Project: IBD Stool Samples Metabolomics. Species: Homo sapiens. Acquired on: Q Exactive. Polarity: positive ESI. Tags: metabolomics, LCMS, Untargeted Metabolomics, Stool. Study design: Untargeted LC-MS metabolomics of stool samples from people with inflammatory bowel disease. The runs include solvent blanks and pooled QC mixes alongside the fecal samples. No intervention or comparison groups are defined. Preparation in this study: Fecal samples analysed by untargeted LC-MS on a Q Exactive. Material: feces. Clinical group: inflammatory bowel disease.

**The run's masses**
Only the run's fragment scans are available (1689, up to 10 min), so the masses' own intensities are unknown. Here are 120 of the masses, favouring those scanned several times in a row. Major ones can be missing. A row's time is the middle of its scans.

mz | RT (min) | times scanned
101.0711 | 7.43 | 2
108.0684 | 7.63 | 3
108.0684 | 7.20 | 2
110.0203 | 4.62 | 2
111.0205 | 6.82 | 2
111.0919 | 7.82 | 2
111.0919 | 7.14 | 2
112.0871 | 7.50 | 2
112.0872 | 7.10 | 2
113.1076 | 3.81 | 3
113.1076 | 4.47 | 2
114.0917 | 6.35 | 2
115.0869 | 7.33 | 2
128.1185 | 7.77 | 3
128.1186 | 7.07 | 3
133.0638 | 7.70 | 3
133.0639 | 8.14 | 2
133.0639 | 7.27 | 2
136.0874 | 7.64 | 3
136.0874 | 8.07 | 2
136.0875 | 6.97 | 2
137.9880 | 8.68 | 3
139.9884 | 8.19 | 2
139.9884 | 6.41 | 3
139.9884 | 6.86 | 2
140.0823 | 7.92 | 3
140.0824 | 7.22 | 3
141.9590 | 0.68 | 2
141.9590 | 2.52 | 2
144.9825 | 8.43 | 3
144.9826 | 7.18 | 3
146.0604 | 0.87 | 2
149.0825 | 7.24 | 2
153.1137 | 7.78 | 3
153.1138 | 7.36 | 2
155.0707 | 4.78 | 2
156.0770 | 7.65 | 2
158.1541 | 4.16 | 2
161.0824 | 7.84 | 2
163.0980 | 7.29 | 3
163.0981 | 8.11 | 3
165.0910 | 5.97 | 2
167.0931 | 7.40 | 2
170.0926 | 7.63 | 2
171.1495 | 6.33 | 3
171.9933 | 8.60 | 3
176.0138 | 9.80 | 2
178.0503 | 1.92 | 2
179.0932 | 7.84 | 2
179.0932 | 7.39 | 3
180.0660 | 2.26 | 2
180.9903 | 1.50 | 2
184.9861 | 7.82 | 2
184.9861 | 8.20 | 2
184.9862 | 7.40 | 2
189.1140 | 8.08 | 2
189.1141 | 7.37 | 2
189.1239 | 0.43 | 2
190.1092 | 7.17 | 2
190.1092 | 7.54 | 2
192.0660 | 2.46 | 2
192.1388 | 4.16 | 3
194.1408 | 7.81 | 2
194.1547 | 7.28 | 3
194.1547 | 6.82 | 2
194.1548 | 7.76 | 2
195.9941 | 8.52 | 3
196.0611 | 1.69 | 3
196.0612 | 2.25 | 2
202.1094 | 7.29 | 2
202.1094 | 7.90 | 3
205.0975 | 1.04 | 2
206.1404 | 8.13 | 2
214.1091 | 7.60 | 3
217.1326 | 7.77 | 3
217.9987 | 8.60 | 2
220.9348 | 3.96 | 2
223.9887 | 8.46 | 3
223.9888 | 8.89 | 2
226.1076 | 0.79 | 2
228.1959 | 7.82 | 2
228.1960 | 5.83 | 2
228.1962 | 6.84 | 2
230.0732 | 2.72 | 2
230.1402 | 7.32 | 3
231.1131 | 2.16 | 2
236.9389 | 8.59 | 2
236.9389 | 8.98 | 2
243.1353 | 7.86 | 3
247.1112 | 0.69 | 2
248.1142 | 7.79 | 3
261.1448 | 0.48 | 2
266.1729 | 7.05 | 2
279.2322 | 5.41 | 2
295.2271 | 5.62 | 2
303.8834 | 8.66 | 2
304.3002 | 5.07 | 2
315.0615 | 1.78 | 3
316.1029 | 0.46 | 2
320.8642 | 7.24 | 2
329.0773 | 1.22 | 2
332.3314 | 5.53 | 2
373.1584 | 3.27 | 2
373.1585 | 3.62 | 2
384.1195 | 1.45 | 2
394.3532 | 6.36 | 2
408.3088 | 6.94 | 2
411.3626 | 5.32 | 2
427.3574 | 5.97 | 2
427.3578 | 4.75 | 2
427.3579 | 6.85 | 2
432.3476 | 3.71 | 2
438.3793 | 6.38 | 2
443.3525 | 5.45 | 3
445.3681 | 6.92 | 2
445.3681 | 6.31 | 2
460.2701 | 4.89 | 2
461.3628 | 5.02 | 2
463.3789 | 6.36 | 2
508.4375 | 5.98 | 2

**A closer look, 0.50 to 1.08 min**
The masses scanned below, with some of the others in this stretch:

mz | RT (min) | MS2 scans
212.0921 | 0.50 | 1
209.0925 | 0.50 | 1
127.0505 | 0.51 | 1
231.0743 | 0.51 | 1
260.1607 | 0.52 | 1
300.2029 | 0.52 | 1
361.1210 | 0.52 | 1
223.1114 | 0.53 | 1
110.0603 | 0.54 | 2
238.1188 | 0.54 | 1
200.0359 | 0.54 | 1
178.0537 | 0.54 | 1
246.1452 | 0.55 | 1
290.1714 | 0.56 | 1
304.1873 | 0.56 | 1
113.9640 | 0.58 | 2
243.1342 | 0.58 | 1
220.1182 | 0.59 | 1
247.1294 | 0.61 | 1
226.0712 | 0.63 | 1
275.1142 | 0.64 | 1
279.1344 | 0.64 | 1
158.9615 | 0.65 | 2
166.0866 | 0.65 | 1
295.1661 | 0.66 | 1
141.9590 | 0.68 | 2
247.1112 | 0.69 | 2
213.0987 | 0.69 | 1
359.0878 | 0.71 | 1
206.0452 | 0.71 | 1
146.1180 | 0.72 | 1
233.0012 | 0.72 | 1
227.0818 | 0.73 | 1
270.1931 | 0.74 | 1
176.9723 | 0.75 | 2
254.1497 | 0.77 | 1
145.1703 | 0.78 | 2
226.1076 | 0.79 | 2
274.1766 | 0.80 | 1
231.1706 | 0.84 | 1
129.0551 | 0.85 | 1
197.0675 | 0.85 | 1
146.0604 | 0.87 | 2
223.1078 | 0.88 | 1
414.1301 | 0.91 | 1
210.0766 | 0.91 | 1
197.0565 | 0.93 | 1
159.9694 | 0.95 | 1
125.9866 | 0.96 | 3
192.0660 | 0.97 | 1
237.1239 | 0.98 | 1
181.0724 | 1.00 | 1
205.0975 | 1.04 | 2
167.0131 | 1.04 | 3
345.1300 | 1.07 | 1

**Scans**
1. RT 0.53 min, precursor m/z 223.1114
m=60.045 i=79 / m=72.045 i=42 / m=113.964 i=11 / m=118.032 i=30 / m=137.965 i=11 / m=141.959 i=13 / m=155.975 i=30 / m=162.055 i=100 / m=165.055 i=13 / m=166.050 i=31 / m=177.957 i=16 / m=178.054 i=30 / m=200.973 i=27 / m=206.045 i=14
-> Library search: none. No formula scored well. Mass differences fit C2H7N to 178.054. Low-mass fragments fit 72.045 C3H6NO+, 60.045 C2H6NO+.

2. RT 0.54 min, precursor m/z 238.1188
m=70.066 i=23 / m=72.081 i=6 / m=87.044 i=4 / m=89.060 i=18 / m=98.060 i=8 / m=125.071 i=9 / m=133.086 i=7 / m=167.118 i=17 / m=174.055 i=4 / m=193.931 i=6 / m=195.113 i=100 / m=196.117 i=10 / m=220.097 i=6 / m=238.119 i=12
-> Ion formula C11H16N3O3+; adduct and structure open. Confidence 0.91.
Fragment ions:
- 70.066 C4H8N+
- 72.081 C4H10N+
- 87.044 C4H7O2+
- 98.060 C5H8NO+
- 125.071 C6H9N2O+
- 167.118 C9H15N2O+
- 174.055 C10H8NO2+
- 195.113 C10H15N2O2+
- 238.119 C11H16N3O3+ precursor

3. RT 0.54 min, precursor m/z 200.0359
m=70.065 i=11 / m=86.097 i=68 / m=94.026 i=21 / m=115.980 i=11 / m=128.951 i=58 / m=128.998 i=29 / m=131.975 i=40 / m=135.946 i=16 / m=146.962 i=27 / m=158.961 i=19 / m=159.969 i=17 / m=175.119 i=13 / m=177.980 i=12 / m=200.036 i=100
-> Probably not a sample metabolite as such: iron adduct ion, FeC5H12N4O+. Confidence 0.96.

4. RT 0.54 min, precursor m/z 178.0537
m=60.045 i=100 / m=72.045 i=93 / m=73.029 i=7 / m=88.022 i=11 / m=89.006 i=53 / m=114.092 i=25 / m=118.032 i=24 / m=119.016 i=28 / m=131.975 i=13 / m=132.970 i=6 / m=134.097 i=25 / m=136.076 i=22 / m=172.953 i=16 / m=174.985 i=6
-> [M+H]+ of C6H11NO3S; best candidate, uncertain: 3-(acetamidomethylsulfanyl)propanoic acid, CC(=O)NCSCCC(=O)O. Confidence 0.62.
Fragment ions:
- 60.045 C2H6NO+
- 72.045 C3H6NO+
- 73.029 C3H5O2+
- 88.022 C3H6NS+
- 89.006 C3H5OS+
- 114.092 C6H12NO+
- 118.032 C4H8NOS+
- 119.016 C4H7O2S+
Structure candidates for C6H11NO3S [M+H]+, most likely first:
- 62% 3-(acetamidomethylsulfanyl)propanoic acid, CC(=O)NCSCCC(=O)O
- 38% something else

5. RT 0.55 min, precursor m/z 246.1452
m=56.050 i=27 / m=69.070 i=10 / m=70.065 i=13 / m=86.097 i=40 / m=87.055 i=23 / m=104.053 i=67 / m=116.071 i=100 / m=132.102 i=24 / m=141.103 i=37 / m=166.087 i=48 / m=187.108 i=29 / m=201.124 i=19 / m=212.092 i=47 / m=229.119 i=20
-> Ion C10H20N3O4+, likely [M+H]+ of C10H19N3O4; structure open. Confidence 1.00. Class: Carboxylic acids and derivatives.
Fragment ions:
- 56.050 C3H6N+
- 69.070 C5H9+
- 70.065 C4H8N+
- 86.097 C5H12N+
- 87.055 C3H7N2O+
- 116.071 C5H10NO2+
- 132.102 C6H14NO2+
- 141.103 C7H13N2O+
- 166.087 C9H12NO2+
- 187.108 C8H15N2O3+
- 201.124 C9H17N2O3+
- 229.119 C10H17N2O4+
Structure candidates for C10H19N3O4 [M+H]+, most likely first:
- 7% Asparaginyl-Isoleucine, CCC(C)C(NC(=O)C(N)CC(N)=O)C(=O)O
- 5% Asn-Leu, CC(C)CC(NC(=O)C(N)CC(N)=O)C(=O)O
- 88% something else

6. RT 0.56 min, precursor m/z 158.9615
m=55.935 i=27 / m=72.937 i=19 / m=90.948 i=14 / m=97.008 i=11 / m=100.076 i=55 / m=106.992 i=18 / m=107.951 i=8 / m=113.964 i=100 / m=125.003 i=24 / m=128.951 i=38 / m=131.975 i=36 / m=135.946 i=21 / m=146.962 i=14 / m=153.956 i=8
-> Likely salt cluster ion. Confidence 0.80.

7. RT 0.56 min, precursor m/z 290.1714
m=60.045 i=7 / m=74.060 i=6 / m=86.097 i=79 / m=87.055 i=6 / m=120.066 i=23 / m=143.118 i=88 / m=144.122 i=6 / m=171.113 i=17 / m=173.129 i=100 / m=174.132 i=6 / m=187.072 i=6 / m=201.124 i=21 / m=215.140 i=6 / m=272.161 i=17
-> Ion C12H24N3O5+, likely [M+H]+ of C12H23N3O5; structure open. Confidence 0.98. Class: Carboxylic acids and derivatives.
Fragment ions:
- 60.045 C2H6NO+
- 74.060 C3H8NO+
- 86.097 C5H12N+
- 87.055 C3H7N2O+
- 120.066 C4H10NO3+
- 143.118 C7H15N2O+
- 171.113 C8H15N2O2+
- 173.129 C8H17N2O2+
- 187.072 C7H11N2O4+
- 201.124 C9H17N2O3+
- 215.140 C10H19N2O3+
- 272.161 C12H22N3O4+
Structure candidates for C12H23N3O5 [M+H]+, most likely first:
- 8% Leu-Ser-Ala, CC(C)CC(N)C(=O)NC(CO)C(=O)NC(C)C(=O)O
- 7% Ser-Leu-Ala, CC(C)CC(NC(=O)C(N)CO)C(=O)NC(C)C(=O)O
- 6% Gly-Leu-Thr, CC(C)CC(NC(=O)CN)C(=O)NC(C(=O)O)C(C)O
- 79% something else

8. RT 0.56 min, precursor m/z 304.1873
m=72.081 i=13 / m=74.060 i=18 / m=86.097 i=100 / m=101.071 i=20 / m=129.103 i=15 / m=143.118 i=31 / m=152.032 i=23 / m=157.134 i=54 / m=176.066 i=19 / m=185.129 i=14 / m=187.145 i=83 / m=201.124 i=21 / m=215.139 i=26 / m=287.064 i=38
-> Ion C13H26N3O5+, likely [M+H]+ of C13H25N3O5; structure open. Confidence 0.97.
Fragment ions:
- 72.081 C4H10N+
- 74.060 C3H8NO+
- 86.097 C5H12N+
- 101.071 C4H9N2O+
- 129.103 C6H13N2O+
- 143.118 C7H15N2O+
- 157.134 C8H17N2O+
- 176.066 C5H10N3O4+
- 185.129 C9H17N2O2+
- 187.145 C9H19N2O2+
- 201.124 C9H17N2O3+
- 215.139 C10H19N2O3+

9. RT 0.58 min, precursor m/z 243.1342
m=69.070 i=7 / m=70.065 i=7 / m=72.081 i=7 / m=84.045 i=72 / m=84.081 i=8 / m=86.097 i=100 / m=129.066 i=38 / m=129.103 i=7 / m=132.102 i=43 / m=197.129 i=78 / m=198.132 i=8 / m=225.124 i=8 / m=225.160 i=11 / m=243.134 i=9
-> Ion formula C11H19N2O4+; adduct and structure open. Confidence 1.00.
Fragment ions:
- 69.070 C5H9+
- 70.065 C4H8N+
- 72.081 C4H10N+
- 84.045 C4H6NO+
- 84.081 C5H10N+
- 86.097 C5H12N+
- 129.066 C5H9N2O2+
- 129.103 C6H13N2O+
- 132.102 C6H14NO2+
- 197.129 C10H17N2O2+
- 225.124 C11H17N2O3+
- 243.134 C11H19N2O4+ precursor

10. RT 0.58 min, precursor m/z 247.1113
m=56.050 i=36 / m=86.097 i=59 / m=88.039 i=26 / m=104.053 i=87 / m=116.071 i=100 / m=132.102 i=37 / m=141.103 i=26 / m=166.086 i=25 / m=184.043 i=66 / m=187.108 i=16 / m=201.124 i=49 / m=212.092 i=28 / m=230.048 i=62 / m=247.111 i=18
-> [M+H]+ of C10H18N2O3S; a weak lead is Methionylproline, CSCCC(N)C(=O)N1CCCC1C(=O)O or something close to it. Confidence 0.70. Class: Carboxylic acids and derivatives.
Fragment ions:
- 56.050 C3H6N+
- 86.097 C5H12N+
- 88.039 C3H6NO2+
- 104.053 C4H10NS+
- 116.071 C5H10NO2+
- 132.102 C6H14NO2+
- 141.103 C7H13N2O+
- 166.086 C9H12NO2+
- 184.043 C8H10NO2S+
- 187.108 C8H15N2O3+
- 201.124 C9H17N2O3+
- 247.111 C10H19N2O3S+ precursor

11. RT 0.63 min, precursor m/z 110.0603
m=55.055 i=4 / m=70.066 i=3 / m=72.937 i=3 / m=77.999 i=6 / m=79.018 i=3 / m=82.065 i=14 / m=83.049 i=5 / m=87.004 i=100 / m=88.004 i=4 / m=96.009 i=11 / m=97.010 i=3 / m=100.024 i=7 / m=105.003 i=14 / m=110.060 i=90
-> Tentative composition C6H8NO+. A better scan would help confirm this. Some main peaks are unassigned, so the spectrum may be mixed.

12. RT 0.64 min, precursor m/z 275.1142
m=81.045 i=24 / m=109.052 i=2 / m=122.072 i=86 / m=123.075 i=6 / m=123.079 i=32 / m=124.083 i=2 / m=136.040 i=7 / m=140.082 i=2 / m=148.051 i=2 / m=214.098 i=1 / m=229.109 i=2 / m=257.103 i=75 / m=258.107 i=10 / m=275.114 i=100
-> Ion C13H15N4O3+, likely [M+H]+ of C13H14N4O3; structure open. Confidence 0.79. Class: Benzene and substituted derivatives.
Fragment ions:
- 81.045 C4H5N2+
- 122.072 C6H8N3+
- 123.079 C6H9N3+•
- 136.040 C7H6NO2+
- 257.103 C13H13N4O2+
- 275.114 C13H15N4O3+ precursor
Structure candidates for C13H14N4O3 [M+H]+, most likely first:
- 10% Cc1ncc(CNc2cc(C(=O)O)ccc2O)c(N)n1 (in silico)
- 90% something else

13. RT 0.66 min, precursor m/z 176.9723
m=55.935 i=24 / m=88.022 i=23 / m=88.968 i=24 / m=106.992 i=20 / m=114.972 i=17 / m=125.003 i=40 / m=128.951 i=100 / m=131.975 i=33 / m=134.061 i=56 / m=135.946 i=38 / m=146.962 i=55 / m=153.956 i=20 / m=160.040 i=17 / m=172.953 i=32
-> Likely inorganic or metal-containing ion. Confidence 0.80.

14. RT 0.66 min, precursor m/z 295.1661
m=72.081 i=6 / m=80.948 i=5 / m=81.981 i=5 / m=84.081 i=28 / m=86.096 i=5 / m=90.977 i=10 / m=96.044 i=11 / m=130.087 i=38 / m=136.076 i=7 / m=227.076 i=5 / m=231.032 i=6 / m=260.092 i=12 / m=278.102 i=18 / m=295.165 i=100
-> Tentative composition C15H23N2O4+. A better scan would help confirm this. Confidence 0.75.
Fragment ions:
- 72.081 C4H10N+
- 84.081 C5H10N+
- 86.096 C5H12N+
- 96.044 C5H6NO+
- 130.087 C6H12NO2+
- 136.076 C8H10NO+
- 295.165 C15H23N2O4+ precursor

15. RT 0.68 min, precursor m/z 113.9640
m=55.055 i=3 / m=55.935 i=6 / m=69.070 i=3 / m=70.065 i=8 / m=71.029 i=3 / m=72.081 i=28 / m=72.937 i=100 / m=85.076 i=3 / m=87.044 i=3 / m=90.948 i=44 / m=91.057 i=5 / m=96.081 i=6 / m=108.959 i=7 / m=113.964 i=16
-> Probably not a sample metabolite as such: iron adduct ion, FeC2H4NO+. Confidence 0.97.

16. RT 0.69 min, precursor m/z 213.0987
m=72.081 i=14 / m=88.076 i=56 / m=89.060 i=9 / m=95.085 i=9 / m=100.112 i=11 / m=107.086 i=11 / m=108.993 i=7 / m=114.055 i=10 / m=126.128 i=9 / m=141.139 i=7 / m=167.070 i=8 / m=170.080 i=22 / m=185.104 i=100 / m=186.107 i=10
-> Ion C8H13N4O3+, likely [M+H]+ of C8H12N4O3; structure open. Confidence 0.75. Class: Diazines.
Fragment ions:
- 72.081 C4H10N+
- 88.076 C4H10NO+
- 89.060 C4H9O2+
- 114.055 C5H8NO2+
- 170.080 C6H10N4O2+•
- 185.104 C7H13N4O2+
Structure candidates for C8H12N4O3 [M+H]+, most likely first:
- 41% CN(C=O)c1c(N)n(C)c(=O)n(C)c1=O
- 59% something else

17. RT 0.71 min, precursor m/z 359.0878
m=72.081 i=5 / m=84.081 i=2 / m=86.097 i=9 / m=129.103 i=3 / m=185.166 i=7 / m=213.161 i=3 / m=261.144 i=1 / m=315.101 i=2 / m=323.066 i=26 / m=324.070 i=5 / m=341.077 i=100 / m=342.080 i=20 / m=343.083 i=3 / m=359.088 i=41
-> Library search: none. Tentative formulas, best first: C17H15N2O7+ 0.89. Top candidate: [M+H]+ of C17H14N2O7. If C17H15N2O7+: assigned product ions: 341.077 C17H13N2O6+, 323.066 C17H11N2O5+. Mass differences fit H2O to 341.077, 2 H2O to 323.066.

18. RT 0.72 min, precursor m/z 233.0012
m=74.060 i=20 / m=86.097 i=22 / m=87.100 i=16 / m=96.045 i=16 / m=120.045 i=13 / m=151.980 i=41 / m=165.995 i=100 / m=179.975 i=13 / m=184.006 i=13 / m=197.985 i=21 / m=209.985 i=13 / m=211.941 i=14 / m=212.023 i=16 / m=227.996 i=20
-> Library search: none. No formula scored well.

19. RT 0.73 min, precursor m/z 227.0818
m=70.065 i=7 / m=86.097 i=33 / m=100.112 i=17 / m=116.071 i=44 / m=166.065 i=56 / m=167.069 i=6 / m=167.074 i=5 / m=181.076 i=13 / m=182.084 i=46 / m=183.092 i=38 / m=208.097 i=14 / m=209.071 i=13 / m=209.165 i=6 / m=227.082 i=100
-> Ion C13H11N2O2+, likely [M+H]+ of C13H10N2O2; structure open. Confidence 0.94.
Fragment ions:
- 166.065 C12H8N+
- 181.076 C12H9N2+
- 182.084 C12H10N2+•
- 183.092 C12H11N2+
- 209.071 C13H9N2O+
- 227.082 C13H11N2O2+ precursor
Structure candidates for C13H10N2O2 [M+H]+, most likely first:
- 14% 3,6-dihydroazepino[4,5-b]indole-9-carboxylic acid, O=C(O)c1ccc2[nH]c3c(c2c1)C=CNC=C3
- 7% Nc1ccc2[nH]c3ccc(C(=O)O)cc3c2c1 (in silico)
- 6% 7-amino-9H-carbazole-2-carboxylic acid, Nc1ccc2c(c1)[nH]c1cc(C(=O)O)ccc12
- 5% 1-amino-9H-carbazole-3-carboxylic acid, Nc1cc(C(=O)O)cc2c1[nH]c1ccccc12
- 68% something else

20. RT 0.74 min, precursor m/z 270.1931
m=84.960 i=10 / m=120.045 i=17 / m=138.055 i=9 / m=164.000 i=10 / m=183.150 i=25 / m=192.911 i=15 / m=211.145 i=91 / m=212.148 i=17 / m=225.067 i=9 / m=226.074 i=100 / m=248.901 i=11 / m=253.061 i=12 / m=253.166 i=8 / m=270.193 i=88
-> Tentative composition C12H24N5O2+. A better scan would help confirm this.

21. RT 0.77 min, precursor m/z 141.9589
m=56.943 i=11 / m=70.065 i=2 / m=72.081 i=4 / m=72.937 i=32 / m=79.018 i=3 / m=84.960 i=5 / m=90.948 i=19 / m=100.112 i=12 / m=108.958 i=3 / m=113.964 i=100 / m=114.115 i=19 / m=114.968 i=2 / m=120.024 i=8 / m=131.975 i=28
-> Likely inorganic or metal-containing ion. Confidence 0.80.

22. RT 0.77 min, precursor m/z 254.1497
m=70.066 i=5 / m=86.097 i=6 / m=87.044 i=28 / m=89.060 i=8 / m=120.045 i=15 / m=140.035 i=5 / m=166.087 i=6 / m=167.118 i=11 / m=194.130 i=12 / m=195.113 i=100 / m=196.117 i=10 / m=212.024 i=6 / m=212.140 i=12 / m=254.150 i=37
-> Ion C12H20N3O3+, likely [M+H]+ of C12H19N3O3; structure open. Confidence 0.91. Class: Carboxylic acids and derivatives.
Fragment ions:
- 70.066 C4H8N+
- 86.097 C5H12N+
- 87.044 C4H7O2+
- 120.045 C7H6NO+
- 140.035 C6H6NO3+
- 166.087 C9H12NO2+
- 167.118 C9H15N2O+
- 194.130 C10H16N3O+
- 195.113 C10H15N2O2+
- 212.140 C10H18N3O2+
- 254.150 C12H20N3O3+ precursor
Structure candidates for C12H19N3O3 [M+H]+, most likely first:
- 22% CC(=O)NCCCC1NC(=O)C2CCCN2C1=O (in silico)
- 78% something else

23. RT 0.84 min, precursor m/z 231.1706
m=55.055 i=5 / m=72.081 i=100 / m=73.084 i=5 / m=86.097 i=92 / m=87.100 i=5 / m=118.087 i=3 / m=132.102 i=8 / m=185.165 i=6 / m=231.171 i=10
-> Ion C11H23N2O3+, likely [M+H]+ of C11H22N2O3; structure open. Confidence 0.97.
Fragment ions:
- 55.055 C4H7+
- 72.081 C4H10N+
- 86.097 C5H12N+
- 132.102 C6H14NO2+
- 185.165 C10H21N2O+
- 231.171 C11H23N2O3+ precursor
Structure candidates for C11H22N2O3 [M+H]+, most likely first:
- 13% Valylleucine, CC(C)CC(NC(=O)C(N)C(C)C)C(=O)O
- 9% ValylIsoleucine, CCC(C)C(NC(=O)C(N)C(C)C)C(=O)O
- 78% something else

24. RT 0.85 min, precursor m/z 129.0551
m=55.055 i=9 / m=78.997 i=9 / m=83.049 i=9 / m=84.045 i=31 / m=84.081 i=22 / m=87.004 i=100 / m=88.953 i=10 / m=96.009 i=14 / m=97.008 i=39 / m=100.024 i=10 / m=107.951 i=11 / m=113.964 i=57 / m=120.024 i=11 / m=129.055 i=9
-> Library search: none. No formula scored well. Low-mass fragments fit 84.045 C4H6NO+, 83.049 C5H7O+, 55.055 C4H7+. Possible markers: 84.045 (glutamate or glutamine fragment).

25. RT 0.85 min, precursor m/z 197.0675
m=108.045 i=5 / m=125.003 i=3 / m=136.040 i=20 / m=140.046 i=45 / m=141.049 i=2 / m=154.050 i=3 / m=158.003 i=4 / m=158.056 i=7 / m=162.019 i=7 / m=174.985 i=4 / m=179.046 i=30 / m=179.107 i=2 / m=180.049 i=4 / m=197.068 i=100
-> [M+H]+ of C7H8N4O3; best candidate, uncertain: 1,7-dimethyluric acid, Cn1c(=O)[nH]c2[nH]c(=O)n(C)c2c1=O. Confidence 0.57. Class: Imidazopyrimidines.
Fragment ions:
- 108.045 C6H6NO+
- 140.046 C5H6N3O2+
- 158.056 C5H8N3O3+
- 197.068 C7H9N4O3+ precursor
Structure candidates for C7H8N4O3 [M+H]+, most likely first:
- 57% 1,7-dimethyluric acid, Cn1c(=O)[nH]c2[nH]c(=O)n(C)c2c1=O
- 4% 1,9-dimethyluric acid, Cn1c(=O)[nH]c2c([nH]c(=O)n2C)c1=O
- 4% 1,3-dimethyluric acid, Cn1c(=O)c2[nH]c(=O)[nH]c2n(C)c1=O
- 35% something else

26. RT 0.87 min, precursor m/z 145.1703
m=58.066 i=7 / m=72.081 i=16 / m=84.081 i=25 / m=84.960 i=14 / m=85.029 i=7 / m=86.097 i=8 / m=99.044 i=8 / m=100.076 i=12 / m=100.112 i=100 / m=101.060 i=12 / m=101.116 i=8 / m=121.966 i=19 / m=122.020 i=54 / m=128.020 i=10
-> Ion C8H21N2+, likely [M+H]+ of C8H20N2; structure open. Some main peaks are unassigned, so the spectrum may be mixed.

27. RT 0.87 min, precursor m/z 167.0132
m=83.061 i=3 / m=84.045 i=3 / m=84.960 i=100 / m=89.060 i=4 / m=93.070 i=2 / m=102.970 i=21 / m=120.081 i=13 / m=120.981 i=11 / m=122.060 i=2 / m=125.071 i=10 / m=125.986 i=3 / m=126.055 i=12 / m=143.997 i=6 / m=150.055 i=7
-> Probably not a sample metabolite as such: calcium adduct ion, CaC5H7N2O2+. Confidence 0.65.

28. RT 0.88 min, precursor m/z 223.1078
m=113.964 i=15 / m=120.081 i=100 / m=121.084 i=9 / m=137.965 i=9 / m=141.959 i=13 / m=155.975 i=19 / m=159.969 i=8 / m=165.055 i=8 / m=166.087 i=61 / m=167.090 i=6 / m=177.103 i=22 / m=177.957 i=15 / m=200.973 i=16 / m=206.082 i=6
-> [M+H]+ of C11H14N2O3; probably Glycyl-phenylalanine, NCC(=O)NC(Cc1ccccc1)C(=O)O or a near isomer. Confidence 0.86. Class: Carboxylic acids and derivatives.
Fragment ions:
- 120.081 C8H10N+
- 165.055 C9H9O3+
- 166.087 C9H12NO2+
- 177.103 C10H13N2O+
- 206.082 C11H12NO3+

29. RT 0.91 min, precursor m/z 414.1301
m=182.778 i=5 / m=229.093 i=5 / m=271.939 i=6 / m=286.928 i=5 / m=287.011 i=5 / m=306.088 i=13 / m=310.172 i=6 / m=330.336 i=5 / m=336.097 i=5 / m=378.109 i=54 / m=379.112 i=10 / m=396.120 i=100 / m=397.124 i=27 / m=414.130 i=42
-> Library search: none. No formula scored well. Mass differences fit H2O to 396.120, 2 H2O to 378.109.

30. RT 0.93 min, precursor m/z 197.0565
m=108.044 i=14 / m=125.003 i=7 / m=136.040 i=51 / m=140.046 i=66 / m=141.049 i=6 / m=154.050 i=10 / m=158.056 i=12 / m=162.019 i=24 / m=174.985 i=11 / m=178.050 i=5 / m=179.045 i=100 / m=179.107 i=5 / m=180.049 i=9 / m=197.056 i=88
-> [M+H]+ of C8H8N2O4; best candidate, uncertain: 5-(carbamoylamino)-2-hydroxybenzoic acid, NC(=O)Nc1ccc(O)c(C(=O)O)c1. Confidence 0.52.
Fragment ions:
- 108.044 C6H6NO+
- 136.040 C7H6NO2+
- 154.050 C7H8NO3+
- 179.045 C8H7N2O3+
- 197.056 C8H9N2O4+ precursor
Structure candidates for C8H8N2O4 [M+H]+, most likely first:
- 52% 5-(carbamoylamino)-2-hydroxybenzoic acid, NC(=O)Nc1ccc(O)c(C(=O)O)c1
- 5% 3-(6-methyl-2,4-dioxo-1H-pyrimidin-5-yl)prop-2-enoic acid, Cc1[nH]c(=O)[nH]c(=O)c1C=CC(=O)O
- 43% something else

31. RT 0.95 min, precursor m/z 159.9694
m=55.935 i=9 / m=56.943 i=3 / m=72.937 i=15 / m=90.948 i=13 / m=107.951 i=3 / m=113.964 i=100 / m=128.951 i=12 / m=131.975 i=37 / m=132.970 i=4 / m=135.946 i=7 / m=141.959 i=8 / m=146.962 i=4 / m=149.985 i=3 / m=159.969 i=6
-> Likely inorganic or metal-containing ion. Confidence 0.80.

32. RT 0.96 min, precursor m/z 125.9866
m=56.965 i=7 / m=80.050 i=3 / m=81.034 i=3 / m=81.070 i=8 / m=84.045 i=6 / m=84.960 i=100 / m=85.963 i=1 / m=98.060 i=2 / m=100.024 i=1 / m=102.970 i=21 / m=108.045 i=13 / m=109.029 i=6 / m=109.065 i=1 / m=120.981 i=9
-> Probably not a sample metabolite as such: calcium adduct ion, CaC3H4NO2+. Confidence 0.65.

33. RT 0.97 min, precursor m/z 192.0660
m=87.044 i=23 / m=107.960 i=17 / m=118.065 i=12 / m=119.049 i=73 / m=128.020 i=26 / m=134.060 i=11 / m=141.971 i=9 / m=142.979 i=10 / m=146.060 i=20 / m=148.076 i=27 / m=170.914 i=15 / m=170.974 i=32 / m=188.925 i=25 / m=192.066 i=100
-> Tentative composition C10H10NO3+. May be an in-source fragment. Confidence 0.76.
Fragment ions:
- 87.044 C4H7O2+
- 118.065 C8H8N+
- 119.049 C8H7O+
- 134.060 C8H8NO+
- 146.060 C9H8NO+
- 148.076 C9H10NO+
- 192.066 C10H10NO3+ precursor

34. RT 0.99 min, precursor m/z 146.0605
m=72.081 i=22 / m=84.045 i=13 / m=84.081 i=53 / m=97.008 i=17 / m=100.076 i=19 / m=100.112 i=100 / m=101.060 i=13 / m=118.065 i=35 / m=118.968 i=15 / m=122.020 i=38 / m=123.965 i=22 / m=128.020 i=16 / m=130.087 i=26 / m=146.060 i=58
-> Ion formula C9H8NO+; adduct and structure open. A better scan would help confirm this. Some main peaks are unassigned, so the spectrum may be mixed.

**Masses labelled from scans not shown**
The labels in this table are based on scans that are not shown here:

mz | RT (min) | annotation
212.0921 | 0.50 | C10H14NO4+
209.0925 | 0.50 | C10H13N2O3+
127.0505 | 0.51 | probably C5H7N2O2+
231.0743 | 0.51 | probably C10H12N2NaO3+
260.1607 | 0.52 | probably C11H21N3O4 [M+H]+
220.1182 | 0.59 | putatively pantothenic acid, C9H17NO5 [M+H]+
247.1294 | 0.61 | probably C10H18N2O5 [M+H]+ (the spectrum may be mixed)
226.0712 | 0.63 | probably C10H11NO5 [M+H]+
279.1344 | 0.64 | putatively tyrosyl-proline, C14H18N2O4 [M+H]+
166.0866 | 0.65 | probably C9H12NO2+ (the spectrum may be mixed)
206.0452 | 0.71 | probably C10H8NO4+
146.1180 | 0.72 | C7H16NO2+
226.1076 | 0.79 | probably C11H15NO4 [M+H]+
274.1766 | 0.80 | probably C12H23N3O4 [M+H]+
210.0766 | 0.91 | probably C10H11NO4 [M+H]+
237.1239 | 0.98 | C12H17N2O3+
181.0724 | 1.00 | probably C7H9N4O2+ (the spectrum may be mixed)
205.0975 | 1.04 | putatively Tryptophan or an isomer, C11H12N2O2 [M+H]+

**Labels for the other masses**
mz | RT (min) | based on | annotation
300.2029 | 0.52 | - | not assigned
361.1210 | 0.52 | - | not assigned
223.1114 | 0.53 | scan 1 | not assigned
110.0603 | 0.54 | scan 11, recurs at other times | tentatively C6H8NO+ (the spectrum may be mixed) (perhaps background, or a peak's tail)
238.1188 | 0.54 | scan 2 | C11H16N3O3+
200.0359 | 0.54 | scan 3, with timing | probably [M+Na]+ of the molecule that gives 178.0537 (tentatively 3-(acetamidomethylsulfanyl)propanoic acid)
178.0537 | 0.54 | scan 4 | tentatively 3-(acetamidomethylsulfanyl)propanoic acid, C6H11NO3S [M+H]+
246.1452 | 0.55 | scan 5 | probably C10H19N3O4 [M+H]+
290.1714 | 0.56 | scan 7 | probably C12H23N3O5 [M+H]+
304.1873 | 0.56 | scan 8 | probably C13H25N3O5 [M+H]+
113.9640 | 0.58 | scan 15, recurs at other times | probably an iron adduct ion (perhaps background, or a peak's tail)
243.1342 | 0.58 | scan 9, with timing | probably [M+H-NH3]+ of the molecule that gives 260.1607 (C11H21N3O4)
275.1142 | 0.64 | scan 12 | probably C13H14N4O3 [M+H]+
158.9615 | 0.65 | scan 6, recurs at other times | probably a salt cluster ion (perhaps background, or a peak's tail)
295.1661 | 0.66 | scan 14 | tentatively C15H23N2O4+
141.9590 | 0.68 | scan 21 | probably an inorganic or metal-containing ion
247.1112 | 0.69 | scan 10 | tentatively Methionylproline or an isomer, C10H18N2O3S [M+H]+
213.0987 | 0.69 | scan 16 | probably C8H12N4O3 [M+H]+
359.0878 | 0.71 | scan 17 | not assigned
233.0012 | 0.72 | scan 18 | not assigned
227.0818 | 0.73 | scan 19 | probably C13H10N2O2 [M+H]+
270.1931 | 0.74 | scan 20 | tentatively C12H24N5O2+
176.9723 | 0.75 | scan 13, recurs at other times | probably an inorganic or metal-containing ion (perhaps background, or a peak's tail)
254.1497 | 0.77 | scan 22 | probably C12H19N3O3 [M+H]+
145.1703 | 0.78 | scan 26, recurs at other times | probably C8H20N2 [M+H]+ (the spectrum may be mixed) (perhaps background, or a peak's tail)
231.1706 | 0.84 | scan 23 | probably C11H22N2O3 [M+H]+
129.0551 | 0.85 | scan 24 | not assigned
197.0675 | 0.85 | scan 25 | tentatively 1,7-dimethyluric acid, C7H8N4O3 [M+H]+
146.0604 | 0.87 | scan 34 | probably C9H8NO+ (the spectrum may be mixed)
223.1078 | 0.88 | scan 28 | likely Glycyl-phenylalanine or an isomer, C11H14N2O3 [M+H]+
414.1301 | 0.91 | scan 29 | not assigned
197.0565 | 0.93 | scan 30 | tentatively 5-(carbamoylamino)-2-hydroxybenzoic acid, C8H8N2O4 [M+H]+
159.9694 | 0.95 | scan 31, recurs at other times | probably an inorganic or metal-containing ion (perhaps background, or a peak's tail)
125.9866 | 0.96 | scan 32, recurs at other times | probably a calcium adduct ion (perhaps background, or a peak's tail)
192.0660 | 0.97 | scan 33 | tentatively C10H10NO3+
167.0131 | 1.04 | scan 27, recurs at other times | probably a calcium adduct ion (perhaps background, or a peak's tail)
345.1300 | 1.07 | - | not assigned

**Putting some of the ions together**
- At 0.52 min, 2 masses probably come from one molecule, C11H21N3O4: 260.1607 [M+H]+ and 243.1342 [M+H-NH3]+.
- At 0.54 min, 2 masses probably come from one molecule, tentatively 3-(acetamidomethylsulfanyl)propanoic acid (C6H11NO3S): 178.0537 [M+H]+ and 200.0359 [M+Na]+.